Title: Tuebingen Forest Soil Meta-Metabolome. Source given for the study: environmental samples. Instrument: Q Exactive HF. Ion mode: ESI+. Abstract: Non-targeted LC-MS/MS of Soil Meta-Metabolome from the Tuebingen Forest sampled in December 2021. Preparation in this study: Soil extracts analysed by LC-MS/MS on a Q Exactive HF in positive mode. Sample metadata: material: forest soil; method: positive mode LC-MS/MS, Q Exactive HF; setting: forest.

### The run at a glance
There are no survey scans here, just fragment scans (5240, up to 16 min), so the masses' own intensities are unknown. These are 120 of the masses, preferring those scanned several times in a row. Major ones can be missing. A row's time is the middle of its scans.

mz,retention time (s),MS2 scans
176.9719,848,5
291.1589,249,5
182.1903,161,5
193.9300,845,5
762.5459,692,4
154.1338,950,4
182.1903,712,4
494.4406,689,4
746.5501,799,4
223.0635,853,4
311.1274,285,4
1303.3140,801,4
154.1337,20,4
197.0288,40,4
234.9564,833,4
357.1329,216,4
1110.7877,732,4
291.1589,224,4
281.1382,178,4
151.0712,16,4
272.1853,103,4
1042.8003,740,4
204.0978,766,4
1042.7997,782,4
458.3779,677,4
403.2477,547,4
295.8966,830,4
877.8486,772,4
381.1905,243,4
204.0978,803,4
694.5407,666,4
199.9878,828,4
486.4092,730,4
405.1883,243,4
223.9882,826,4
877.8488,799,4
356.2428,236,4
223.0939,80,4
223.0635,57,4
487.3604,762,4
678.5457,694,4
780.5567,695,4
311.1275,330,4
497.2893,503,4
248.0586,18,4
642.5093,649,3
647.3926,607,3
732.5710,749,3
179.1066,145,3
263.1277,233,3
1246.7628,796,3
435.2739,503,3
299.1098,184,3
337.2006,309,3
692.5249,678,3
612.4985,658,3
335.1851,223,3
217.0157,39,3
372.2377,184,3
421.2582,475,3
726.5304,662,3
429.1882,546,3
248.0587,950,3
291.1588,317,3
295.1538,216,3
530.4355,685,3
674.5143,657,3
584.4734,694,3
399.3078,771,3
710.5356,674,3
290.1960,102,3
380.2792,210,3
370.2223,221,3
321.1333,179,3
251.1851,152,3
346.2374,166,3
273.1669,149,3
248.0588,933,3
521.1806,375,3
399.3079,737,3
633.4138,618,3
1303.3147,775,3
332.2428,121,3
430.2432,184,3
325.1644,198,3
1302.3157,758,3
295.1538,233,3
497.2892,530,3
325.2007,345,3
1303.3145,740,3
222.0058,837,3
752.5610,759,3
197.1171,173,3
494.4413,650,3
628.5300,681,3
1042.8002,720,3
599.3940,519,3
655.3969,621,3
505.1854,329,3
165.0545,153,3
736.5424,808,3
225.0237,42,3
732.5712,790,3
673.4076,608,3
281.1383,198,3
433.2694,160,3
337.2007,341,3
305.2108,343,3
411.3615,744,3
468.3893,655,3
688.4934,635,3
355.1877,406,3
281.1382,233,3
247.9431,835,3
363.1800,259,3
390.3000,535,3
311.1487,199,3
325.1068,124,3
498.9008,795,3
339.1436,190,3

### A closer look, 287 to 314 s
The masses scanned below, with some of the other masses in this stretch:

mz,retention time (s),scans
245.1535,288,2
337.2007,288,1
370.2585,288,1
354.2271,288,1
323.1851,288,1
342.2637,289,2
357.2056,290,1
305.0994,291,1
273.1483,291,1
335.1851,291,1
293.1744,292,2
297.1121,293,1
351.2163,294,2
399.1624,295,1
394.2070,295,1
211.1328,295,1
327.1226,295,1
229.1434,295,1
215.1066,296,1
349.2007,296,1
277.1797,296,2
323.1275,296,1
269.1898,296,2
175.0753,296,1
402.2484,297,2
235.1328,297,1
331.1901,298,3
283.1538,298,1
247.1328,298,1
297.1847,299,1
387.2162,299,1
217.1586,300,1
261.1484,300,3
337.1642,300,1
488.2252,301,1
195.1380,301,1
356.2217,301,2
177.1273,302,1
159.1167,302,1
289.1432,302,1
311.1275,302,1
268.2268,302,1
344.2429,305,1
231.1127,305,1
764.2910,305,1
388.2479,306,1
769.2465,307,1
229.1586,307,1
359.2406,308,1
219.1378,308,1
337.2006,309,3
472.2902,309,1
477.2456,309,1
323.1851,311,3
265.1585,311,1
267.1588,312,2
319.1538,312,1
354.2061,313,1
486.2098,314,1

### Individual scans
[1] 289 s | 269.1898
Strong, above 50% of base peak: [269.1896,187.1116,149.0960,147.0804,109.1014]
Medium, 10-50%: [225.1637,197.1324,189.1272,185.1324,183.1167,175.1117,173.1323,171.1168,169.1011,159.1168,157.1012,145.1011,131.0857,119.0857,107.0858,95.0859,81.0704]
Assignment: Composition C19H25O+; not identified further.
Fragment ions:
81.0704: C6H9+
95.0859: C7H11+
107.0858: C8H11+
109.1014: C8H13+
119.0857: C9H11+
169.1011: C13H13+
175.1117: C12H15O+ loss of C7H10
183.1167: C14H15+ loss of C5H10O
185.1324: C14H17+ loss of C5H8O
187.1116: C13H15O+ loss of C6H10
189.1272: C13H17O+ loss of C6H8
197.1324: C15H17+ loss of C4H8O
225.1637: C17H21+ loss of C2H4O
269.1896: precursor

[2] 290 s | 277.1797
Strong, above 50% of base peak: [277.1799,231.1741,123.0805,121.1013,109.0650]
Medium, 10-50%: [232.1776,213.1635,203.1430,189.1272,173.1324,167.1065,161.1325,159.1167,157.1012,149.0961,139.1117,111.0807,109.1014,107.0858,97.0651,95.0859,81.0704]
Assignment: Ion C17H25O3+, likely [M+H]+ of C17H24O3; structure open.
Structure candidates for C17H24O3 [M+H]+, most likely first:
13-Keto-8(14)-Podocarpen-18-oic acid, CC1(C(=O)O)CCCC2(C)C3CCC(=O)C=C3CCC12 0.36
CC1(C(=O)O)CCC2C(CCC3=CC(=O)CCC32C)C1 0.04
CC(C)=C1CC(C)(C(=O)O)C23CCCC12CC(=O)CC3 0.03
other 0.57
Fragment ions:
81.0704: C6H9+
95.0859: C7H11+
97.0651: C6H9O+
107.0858: C8H11+
109.0650: C7H9O+
109.1014: C8H13+
111.0807: C7H11O+
123.0805: C8H11O+
139.1117: C9H15O+
161.1325: C12H17+
167.1065: C10H15O2+
189.1272: C13H17O+ loss of C4H8O2
203.1430: C14H19O+ loss of C3H6O2
213.1635: C16H21+ loss of CH2O2 + H2O
231.1741: C16H23O+ loss of CH2O2
277.1799: precursor

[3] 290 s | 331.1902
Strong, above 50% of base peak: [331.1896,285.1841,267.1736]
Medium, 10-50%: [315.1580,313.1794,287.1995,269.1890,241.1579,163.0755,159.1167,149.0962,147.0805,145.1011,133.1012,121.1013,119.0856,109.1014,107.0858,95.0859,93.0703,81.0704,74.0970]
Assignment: Composition C20H27O4+; not identified further.
Fragment ions:
81.0704: C6H9+
93.0703: C7H9+
95.0859: C7H11+
107.0858: C8H11+
109.1014: C8H13+
119.0856: C9H11+
163.0755: C10H11O2+
267.1736: C19H23O+ loss of CH2O2 + H2O
313.1794: C20H25O3+ loss of H2O
331.1896: precursor

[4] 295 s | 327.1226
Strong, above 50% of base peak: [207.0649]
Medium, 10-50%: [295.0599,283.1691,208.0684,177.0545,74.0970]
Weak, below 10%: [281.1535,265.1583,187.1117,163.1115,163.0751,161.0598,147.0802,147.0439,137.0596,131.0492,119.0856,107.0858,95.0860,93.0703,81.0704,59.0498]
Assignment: Best ion formula, uncertain: C19H19O5+.
Fragment ions:
59.0498: C3H7O+
81.0704: C6H9+
93.0703: C7H9+
95.0860: C7H11+
107.0858: C8H11+
119.0856: C9H11+
131.0492: C9H7O+
137.0596: C8H9O2+
147.0439: C9H7O2+
161.0598: C10H9O2+
163.0751: C10H11O2+
163.1115: C11H15O+
177.0545: C10H9O3+
187.1117: C13H15O+
207.0649: C11H11O4+

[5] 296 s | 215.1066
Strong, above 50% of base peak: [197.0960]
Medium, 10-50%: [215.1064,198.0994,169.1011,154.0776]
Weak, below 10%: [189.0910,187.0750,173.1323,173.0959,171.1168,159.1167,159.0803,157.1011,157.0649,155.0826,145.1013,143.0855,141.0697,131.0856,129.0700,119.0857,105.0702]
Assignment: Composition C14H15O2+; not identified further.
Fragment ions:
105.0702: C8H9+
119.0857: C9H11+ loss of C5H4O2
129.0700: C10H9+ loss of C4H6O2
141.0697: C11H9+ loss of C3H6O2
143.0855: C11H11+ loss of C3H4O2
154.0776: C12H10+•
157.0649: C11H9O+ loss of C3H6O
159.0803: C11H11O+ loss of C3H4O
169.1011: C13H13+ loss of CH2O2
173.0959: C12H13O+ loss of C2H2O
187.0750: C12H11O2+ loss of C2H4
189.0910: C12H13O2+ loss of C2H2
197.0960: C14H13O+ loss of H2O
215.1064: precursor

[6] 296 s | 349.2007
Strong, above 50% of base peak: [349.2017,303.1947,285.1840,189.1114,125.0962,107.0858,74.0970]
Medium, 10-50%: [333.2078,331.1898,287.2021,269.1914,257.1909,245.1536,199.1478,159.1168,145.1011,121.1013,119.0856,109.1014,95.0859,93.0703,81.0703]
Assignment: Ion C20H29O5+, likely [M+H]+ of C20H28O5; structure open.
Fragment ions:
81.0703: C6H9+
93.0703: C7H9+
95.0859: C7H11+
107.0858: C8H11+
109.1014: C8H13+
119.0856: C9H11+
125.0962: C8H13O+
189.1114: C9H17O4+
199.1478: C15H19+
245.1536: C16H21O2+
257.1909: C18H25O+ loss of C2H4O4
331.1898: C20H27O4+ loss of H2O
349.2017: precursor

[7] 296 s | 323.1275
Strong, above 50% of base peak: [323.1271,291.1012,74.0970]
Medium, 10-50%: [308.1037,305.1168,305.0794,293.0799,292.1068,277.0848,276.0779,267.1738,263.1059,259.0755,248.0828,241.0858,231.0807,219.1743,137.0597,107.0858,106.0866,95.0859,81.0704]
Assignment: Composition C20H19O4+; not identified further.
Structure candidates for C20H18O4 [M+H]+, most likely first:
4''-Deoxyterphenyllin, COc1cc(-c2ccccc2)c(OC)c(O)c1-c1ccc(O)cc1 0.07
3-(4-hydroxyphenyl)-2,5-dimethoxy-6-phenylphenol, COc1cc(-c2ccc(O)cc2)c(OC)c(O)c1-c1ccccc1 0.05
other 0.88
Fragment ions:
81.0704: C6H9+
95.0859: C7H11+
107.0858: C8H11+
137.0597: C8H9O2+
231.0807: C17H11O+ loss of C3H8O3
241.0858: C15H13O3+ loss of C5H6O
248.0828: C17H12O2+•
259.0755: C18H11O2+
276.0779: C18H12O3+•
291.1012: C19H15O3+ loss of CH4O
305.1168: C20H17O3+ loss of H2O
308.1037: C19H16O4+•
323.1271: precursor

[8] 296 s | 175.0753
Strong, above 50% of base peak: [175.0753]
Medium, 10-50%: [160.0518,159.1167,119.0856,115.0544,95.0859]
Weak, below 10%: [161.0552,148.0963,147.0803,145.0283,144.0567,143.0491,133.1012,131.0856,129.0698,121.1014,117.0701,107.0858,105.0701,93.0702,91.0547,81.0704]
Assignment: Composition C11H11O2+; not identified further.
Fragment ions:
91.0547: C7H7+ loss of C4H4O2
93.0702: C7H9+ loss of C4H2O2
105.0701: C8H9+ loss of C3H2O2
115.0544: C9H7+ loss of C2H4O2
117.0701: C9H9+ loss of C2H2O2
119.0856: C9H11+ loss of C2O2
129.0698: C10H9+ loss of CH2O2
143.0491: C10H7O+ loss of CH4O
144.0567: C10H8O+•
145.0283: C9H5O2+ loss of C2H6
160.0518: C10H8O2+•
175.0753: precursor

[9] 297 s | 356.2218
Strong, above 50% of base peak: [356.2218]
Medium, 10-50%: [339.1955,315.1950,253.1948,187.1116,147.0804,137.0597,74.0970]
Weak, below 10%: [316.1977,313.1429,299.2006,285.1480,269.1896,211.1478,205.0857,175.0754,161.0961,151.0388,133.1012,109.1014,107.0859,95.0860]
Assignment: Best ion formula, uncertain: C22H30NO3+.
Fragment ions:
74.0970: C4H12N+
95.0860: C7H11+
107.0859: C8H11+
109.1014: C8H13+
137.0597: C8H9O2+
151.0388: C8H7O3+
161.0961: C11H13O+
175.0754: C11H11O2+
187.1116: C13H15O+
205.0857: C12H13O3+
211.1478: C16H19+
253.1948: C19H25+
269.1896: C19H25O+ loss of C3H5NO2
285.1480: C18H21O3+ loss of C4H9N
299.2006: C20H27O2+ loss of C2H3NO
315.1950: C20H27O3+ loss of C2H3N
339.1955: C22H27O3+ loss of NH3
356.2218: precursor

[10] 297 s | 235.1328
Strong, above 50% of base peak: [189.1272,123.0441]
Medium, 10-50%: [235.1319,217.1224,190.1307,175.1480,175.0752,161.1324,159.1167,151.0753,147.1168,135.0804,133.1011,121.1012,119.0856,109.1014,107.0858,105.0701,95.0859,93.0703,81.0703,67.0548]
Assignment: Composition C14H19O3+; not identified further.
Fragment ions:
67.0548: C5H7+
81.0703: C6H9+
93.0703: C7H9+
95.0859: C7H11+
105.0701: C8H9+
107.0858: C8H11+
109.1014: C8H13+
119.0856: C9H11+
123.0441: C7H7O2+
135.0804: C9H11O+
151.0753: C9H11O2+ loss of C5H8O
161.1324: C12H17+ loss of C2H2O3
175.0752: C11H11O2+ loss of C3H8O
189.1272: C13H17O+ loss of CH2O2
217.1224: C14H17O2+ loss of H2O
235.1319: precursor

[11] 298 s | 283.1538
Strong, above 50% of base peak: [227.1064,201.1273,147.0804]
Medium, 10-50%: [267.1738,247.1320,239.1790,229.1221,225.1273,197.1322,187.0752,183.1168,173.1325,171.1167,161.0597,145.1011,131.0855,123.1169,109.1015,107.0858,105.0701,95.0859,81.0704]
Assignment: Ion C15H23O5+, likely [M+H]+ of C15H22O5; structure open.
Fragment ions:
81.0704: C6H9+
95.0859: C7H11+
105.0701: C8H9+
107.0858: C8H11+
109.1015: C8H13+
123.1169: C9H15+
183.1168: C14H15+
187.0752: C12H11O2+
201.1273: C14H17O+
229.1221: C15H17O2+ loss of 3 H2O

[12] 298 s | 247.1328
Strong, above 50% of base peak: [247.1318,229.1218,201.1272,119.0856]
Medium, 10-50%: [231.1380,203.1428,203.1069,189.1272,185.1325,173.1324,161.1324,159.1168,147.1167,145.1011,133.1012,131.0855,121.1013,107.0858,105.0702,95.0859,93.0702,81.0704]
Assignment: Elutes with scan 11, and together they fit one molecule, C15H22O5, as [M+H]+ there and [M+H-2H2O]+ here. The ion is then C15H19O3+.
Fragment ions:
81.0704: C6H9+
93.0702: C7H9+
95.0859: C7H11+
105.0702: C8H9+
107.0858: C8H11+
119.0856: C9H11+
161.1324: C12H17+ loss of C3H2O3
185.1325: C14H17+ loss of CH2O3
189.1272: C13H17O+ loss of C2H2O2
201.1272: C14H17O+ loss of CH2O2
203.1069: C13H15O2+ loss of C2H4O
203.1428: C14H19O+ loss of CO2
229.1218: C15H17O2+ loss of H2O
247.1318: precursor

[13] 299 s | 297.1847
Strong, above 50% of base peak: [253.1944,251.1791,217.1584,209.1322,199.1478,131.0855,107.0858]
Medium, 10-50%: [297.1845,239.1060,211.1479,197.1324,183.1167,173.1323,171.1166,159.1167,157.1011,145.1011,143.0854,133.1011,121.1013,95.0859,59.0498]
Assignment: Composition C20H25O2+; not identified further.
Fragment ions:
59.0498: C3H7O+
95.0859: C7H11+
107.0858: C8H11+
143.0854: C11H11+
183.1167: C14H15+
197.1324: C15H17+
199.1478: C15H19+ loss of C5H6O2
209.1322: C16H17+ loss of C4H8O2
211.1479: C16H19+ loss of C4H6O2
217.1584: C15H21O+ loss of C5H4O
239.1060: C16H15O2+ loss of C4H10
251.1791: C19H23+ loss of CH2O2
253.1944: C19H25+ loss of CO2
297.1845: precursor

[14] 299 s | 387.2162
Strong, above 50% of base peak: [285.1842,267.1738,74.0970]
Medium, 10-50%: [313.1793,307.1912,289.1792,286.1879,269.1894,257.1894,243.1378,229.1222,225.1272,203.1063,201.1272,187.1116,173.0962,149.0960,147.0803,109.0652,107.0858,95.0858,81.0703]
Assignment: Composition C23H31O5+; not identified further. Likely class: Prenol lipids.
Structure candidates for C23H30O5 [M+H]+, most likely first:
COC(=O)C1(C)CCCC2(C)c3cc(OC(C)=O)c(C(C)C)cc3C(=O)CC12 0.10
other 0.90
Fragment ions:
81.0703: C6H9+
95.0858: C7H11+
107.0858: C8H11+
109.0652: C7H9O+
173.0962: C12H13O+
187.1116: C13H15O+
201.1272: C14H17O+
203.1063: C13H15O2+
225.1272: C16H17O+
229.1222: C15H17O2+
243.1378: C16H19O2+
257.1894: C18H25O+
267.1738: C19H23O+
269.1894: C19H25O+
285.1842: C19H25O2+
289.1792: C18H25O3+ loss of C5H6O2
307.1912: C18H27O4+ loss of C5H4O
313.1793: C20H25O3+ loss of C3H6O2

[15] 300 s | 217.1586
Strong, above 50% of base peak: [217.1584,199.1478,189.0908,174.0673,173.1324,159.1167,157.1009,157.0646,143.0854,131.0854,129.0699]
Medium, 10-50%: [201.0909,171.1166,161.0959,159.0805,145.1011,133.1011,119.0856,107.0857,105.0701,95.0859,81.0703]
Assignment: Composition C15H21O+; not identified further.
Fragment ions:
81.0703: C6H9+
95.0859: C7H11+
105.0701: C8H9+
107.0857: C8H11+
119.0856: C9H11+ loss of C6H10O
129.0699: C10H9+ loss of C5H12O
143.0854: C11H11+ loss of C4H10O
159.0805: C11H11O+ loss of C4H10
161.0959: C11H13O+ loss of C4H8
199.1478: C15H19+ loss of H2O
217.1584: precursor

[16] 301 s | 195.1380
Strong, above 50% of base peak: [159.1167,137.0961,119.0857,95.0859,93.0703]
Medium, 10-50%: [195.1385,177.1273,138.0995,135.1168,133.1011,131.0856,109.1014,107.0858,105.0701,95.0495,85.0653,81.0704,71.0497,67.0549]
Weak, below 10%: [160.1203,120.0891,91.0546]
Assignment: Composition C12H19O2+; not identified further.
Fragment ions:
67.0549: C5H7+
71.0497: C4H7O+
81.0704: C6H9+
85.0653: C5H9O+
91.0546: C7H7+
93.0703: C7H9+
95.0495: C6H7O+
95.0859: C7H11+
105.0701: C8H9+ loss of C4H10O2
107.0858: C8H11+ loss of C4H8O2
109.1014: C8H13+ loss of C4H6O2
119.0857: C9H11+ loss of C3H8O2
137.0961: C9H13O+ loss of C3H6O
177.1273: C12H17O+ loss of H2O
195.1385: precursor

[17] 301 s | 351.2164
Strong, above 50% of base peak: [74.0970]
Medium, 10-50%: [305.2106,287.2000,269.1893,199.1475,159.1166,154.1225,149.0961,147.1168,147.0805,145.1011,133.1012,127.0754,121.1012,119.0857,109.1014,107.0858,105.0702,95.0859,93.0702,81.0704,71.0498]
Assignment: Ion C20H31O5+, likely [M+H]+ of C20H30O5; structure open.
Fragment ions:
71.0498: C4H7O+
81.0704: C6H9+
93.0702: C7H9+
95.0859: C7H11+
105.0702: C8H9+
107.0858: C8H11+
109.1014: C8H13+
119.0857: C9H11+
127.0754: C7H11O2+
199.1475: C15H19+
269.1893: C19H25O+
287.2000: C19H27O2+ loss of CH2O2 + H2O
305.2106: C19H29O3+ loss of CH2O2

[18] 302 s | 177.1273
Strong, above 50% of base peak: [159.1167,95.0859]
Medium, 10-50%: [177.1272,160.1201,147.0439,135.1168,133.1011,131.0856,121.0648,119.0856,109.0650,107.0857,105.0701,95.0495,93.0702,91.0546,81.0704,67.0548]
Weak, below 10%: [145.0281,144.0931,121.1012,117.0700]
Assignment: Composition C12H17O+; not identified further.
Fragment ions:
67.0548: C5H7+
81.0704: C6H9+ loss of C6H8O
91.0546: C7H7+ loss of C5H10O
93.0702: C7H9+ loss of C5H8O
95.0495: C6H7O+ loss of C6H10
95.0859: C7H11+ loss of C5H6O
105.0701: C8H9+ loss of C4H8O
107.0857: C8H11+ loss of C4H6O
109.0650: C7H9O+ loss of C5H8
117.0700: C9H9+ loss of C3H8O
119.0856: C9H11+ loss of C3H6O
121.0648: C8H9O+ loss of C4H8
177.1272: precursor

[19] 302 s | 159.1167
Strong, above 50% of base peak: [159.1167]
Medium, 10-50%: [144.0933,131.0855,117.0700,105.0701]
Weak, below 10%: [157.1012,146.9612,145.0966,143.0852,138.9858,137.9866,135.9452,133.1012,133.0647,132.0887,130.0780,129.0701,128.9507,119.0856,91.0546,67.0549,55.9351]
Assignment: Composition C12H15+; not identified further.
Fragment ions:
67.0549: C5H7+ loss of C7H8
91.0546: C7H7+ loss of C5H8
105.0701: C8H9+ loss of C4H6
117.0700: C9H9+ loss of C3H6
119.0856: C9H11+ loss of C3H4
129.0701: C10H9+ loss of C2H6
130.0780: C10H10+•
143.0852: C11H11+ loss of CH4
144.0933: C11H12+•

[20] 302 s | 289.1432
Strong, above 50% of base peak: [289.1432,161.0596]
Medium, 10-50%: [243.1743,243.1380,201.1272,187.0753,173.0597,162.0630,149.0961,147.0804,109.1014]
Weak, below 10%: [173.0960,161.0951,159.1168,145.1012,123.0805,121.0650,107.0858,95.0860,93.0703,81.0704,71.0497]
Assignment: Ion C17H21O4+, likely [M+H]+ of C17H20O4; structure open. Likely class: Prenol lipids.
Structure candidates for C17H20O4 [M+H]+, most likely first:
CC1(C(=O)O)CCCC2(C)c3ccc(O)cc3C(=O)CC12 0.25
other 0.75
Fragment ions:
71.0497: C4H7O+
81.0704: C6H9+
93.0703: C7H9+
95.0860: C7H11+
107.0858: C8H11+
109.1014: C8H13+
121.0650: C8H9O+
123.0805: C8H11O+
161.0596: C10H9O2+
173.0597: C11H9O2+
173.0960: C12H13O+
187.0753: C12H11O2+
201.1272: C14H17O+ loss of C3H4O3
243.1380: C16H19O2+ loss of CH2O2
289.1432: precursor

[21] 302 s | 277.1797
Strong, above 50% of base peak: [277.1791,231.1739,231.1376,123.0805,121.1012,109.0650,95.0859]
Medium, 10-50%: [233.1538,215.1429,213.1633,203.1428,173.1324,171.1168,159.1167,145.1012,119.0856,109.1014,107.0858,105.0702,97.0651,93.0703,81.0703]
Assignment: Composition C17H25O3+; not identified further.
Fragment ions:
81.0703: C6H9+
93.0703: C7H9+
95.0859: C7H11+
97.0651: C6H9O+
105.0702: C8H9+
107.0858: C8H11+
109.0650: C7H9O+
109.1014: C8H13+
119.0856: C9H11+
123.0805: C8H11O+
203.1428: C14H19O+ loss of C3H6O2
213.1633: C16H21+ loss of CH2O2 + H2O
215.1429: C15H19O+ loss of C2H6O2
231.1376: C15H19O2+ loss of C2H6O
231.1739: C16H23O+ loss of CH2O2
233.1538: C15H21O2+ loss of C2H4O
277.1791: precursor

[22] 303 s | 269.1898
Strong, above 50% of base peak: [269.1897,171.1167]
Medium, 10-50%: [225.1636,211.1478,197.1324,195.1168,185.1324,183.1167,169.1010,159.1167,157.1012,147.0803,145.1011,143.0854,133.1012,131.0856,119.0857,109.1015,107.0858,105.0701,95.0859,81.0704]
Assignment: Composition C19H25O+; not identified further.
Fragment ions:
81.0704: C6H9+
95.0859: C7H11+
105.0701: C8H9+
107.0858: C8H11+
109.1015: C8H13+
119.0857: C9H11+
143.0854: C11H11+
169.1010: C13H13+
183.1167: C14H15+ loss of C5H10O
185.1324: C14H17+ loss of C5H8O
195.1168: C15H15+ loss of C4H10O
197.1324: C15H17+ loss of C4H8O
211.1478: C16H19+ loss of C3H6O
225.1636: C17H21+ loss of C2H4O
269.1897: precursor

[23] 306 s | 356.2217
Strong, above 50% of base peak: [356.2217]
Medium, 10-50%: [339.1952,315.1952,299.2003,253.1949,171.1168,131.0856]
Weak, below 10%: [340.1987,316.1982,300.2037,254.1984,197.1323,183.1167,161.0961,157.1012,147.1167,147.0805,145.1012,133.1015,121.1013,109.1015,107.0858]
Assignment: Best ion formula, uncertain: C22H30NO3+.
Fragment ions:
107.0858: C8H11+
109.1015: C8H13+
161.0961: C11H13O+
183.1167: C14H15+
197.1323: C15H17+
253.1949: C19H25+
299.2003: C20H27O2+ loss of C2H3NO
315.1952: C20H27O3+ loss of C2H3N
339.1952: C22H27O3+ loss of NH3
356.2217: precursor

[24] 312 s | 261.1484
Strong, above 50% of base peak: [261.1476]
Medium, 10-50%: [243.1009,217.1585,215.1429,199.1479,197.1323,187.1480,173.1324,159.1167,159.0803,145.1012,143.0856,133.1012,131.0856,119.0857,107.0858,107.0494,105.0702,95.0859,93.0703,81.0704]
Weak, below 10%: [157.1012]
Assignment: Ion C16H21O3+, likely [M+H]+ of C16H20O3; structure open.
Fragment ions:
81.0704: C6H9+
93.0703: C7H9+
95.0859: C7H11+
105.0702: C8H9+
107.0494: C7H7O+
107.0858: C8H11+
119.0857: C9H11+
143.0856: C11H11+
159.0803: C11H11O+
187.1480: C14H19+ loss of C2H2O3
197.1323: C15H17+ loss of CH2O2 + H2O
199.1479: C15H19+ loss of CH2O3
215.1429: C15H19O+ loss of CH2O2
217.1585: C15H21O+ loss of CO2
261.1476: precursor

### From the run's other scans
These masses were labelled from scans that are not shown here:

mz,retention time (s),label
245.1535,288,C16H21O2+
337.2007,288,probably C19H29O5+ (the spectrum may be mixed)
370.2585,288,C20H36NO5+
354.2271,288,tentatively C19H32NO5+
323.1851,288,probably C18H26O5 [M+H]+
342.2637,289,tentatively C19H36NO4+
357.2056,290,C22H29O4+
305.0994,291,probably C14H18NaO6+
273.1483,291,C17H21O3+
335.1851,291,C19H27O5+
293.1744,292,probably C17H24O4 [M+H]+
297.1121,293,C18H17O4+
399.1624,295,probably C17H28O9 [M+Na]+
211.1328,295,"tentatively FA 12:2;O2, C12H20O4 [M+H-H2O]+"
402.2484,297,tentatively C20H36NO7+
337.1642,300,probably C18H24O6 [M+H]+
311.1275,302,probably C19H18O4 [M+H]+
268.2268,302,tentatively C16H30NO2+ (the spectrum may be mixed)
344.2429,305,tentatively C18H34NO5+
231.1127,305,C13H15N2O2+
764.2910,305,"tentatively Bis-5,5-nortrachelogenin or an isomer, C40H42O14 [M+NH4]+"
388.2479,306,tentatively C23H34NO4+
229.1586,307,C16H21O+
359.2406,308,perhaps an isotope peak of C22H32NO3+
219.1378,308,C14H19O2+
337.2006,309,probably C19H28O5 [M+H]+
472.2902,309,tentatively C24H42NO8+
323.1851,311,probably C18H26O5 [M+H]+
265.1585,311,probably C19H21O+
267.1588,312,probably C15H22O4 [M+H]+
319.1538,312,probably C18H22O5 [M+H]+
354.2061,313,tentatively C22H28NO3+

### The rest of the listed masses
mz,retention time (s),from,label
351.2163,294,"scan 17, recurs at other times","probably C20H30O5 [M+H]+ (perhaps background, or a peak's tail)"
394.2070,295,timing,probably [M+NH4]+ of the molecule that gives 399.1624 (C17H28O9)
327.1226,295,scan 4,tentatively C19H19O5+
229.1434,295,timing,probably [M+H]+ of the molecule that gives 211.1328 (tentatively FA 12:2;O2)
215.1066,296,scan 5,C14H15O2+
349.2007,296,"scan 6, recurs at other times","probably C20H28O5 [M+H]+ (perhaps background, or a peak's tail)"
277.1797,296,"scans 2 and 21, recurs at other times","probably C17H24O3 [M+H]+ (perhaps background, or a peak's tail)"
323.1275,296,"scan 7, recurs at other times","C20H19O4+ (perhaps background, or a peak's tail)"
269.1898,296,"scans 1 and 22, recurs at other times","C19H25O+ (perhaps background, or a peak's tail)"
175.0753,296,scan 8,C11H11O2+
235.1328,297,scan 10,C14H19O3+
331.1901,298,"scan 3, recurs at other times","C20H27O4+ (perhaps background, or a peak's tail)"
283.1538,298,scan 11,probably C15H22O5 [M+H]+
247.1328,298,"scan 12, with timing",probably [M+H-2H2O]+ of the molecule that gives 283.1538 (C15H22O5)
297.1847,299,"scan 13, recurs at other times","C20H25O2+ (perhaps background, or a peak's tail)"
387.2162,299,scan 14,C23H31O5+
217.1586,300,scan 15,C15H21O+
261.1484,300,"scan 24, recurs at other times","probably C16H20O3 [M+H]+ (perhaps background, or a peak's tail)"
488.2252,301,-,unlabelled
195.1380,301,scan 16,C12H19O2+
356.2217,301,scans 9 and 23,tentatively C22H30NO3+
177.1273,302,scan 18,C12H17O+
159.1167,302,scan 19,C12H15+
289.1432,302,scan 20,probably C17H20O4 [M+H]+
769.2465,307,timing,"probably [M+Na]+ of the molecule that gives 764.2910 (tentatively Bis-5,5-nortrachelogenin or an isomer)"
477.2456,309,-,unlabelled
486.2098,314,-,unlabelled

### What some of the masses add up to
- At 295 s, 2 masses probably come from one molecule, C17H28O9: 399.1624 [M+Na]+ and 394.2070 [M+NH4]+.
- At 295 s, 2 masses probably come from one molecule, tentatively FA 12:2;O2 (C12H20O4): 211.1328 [M+H-H2O]+ and 229.1434 [M+H]+.
- At 298 s, 2 masses probably come from one molecule, C15H22O5: 283.1538 [M+H]+ and 247.1328 [M+H-2H2O]+.
- At 305 s, 2 masses probably come from one molecule, tentatively Bis-5,5-nortrachelogenin or an isomer (C40H42O14): 764.2910 [M+NH4]+ and 769.2465 [M+Na]+.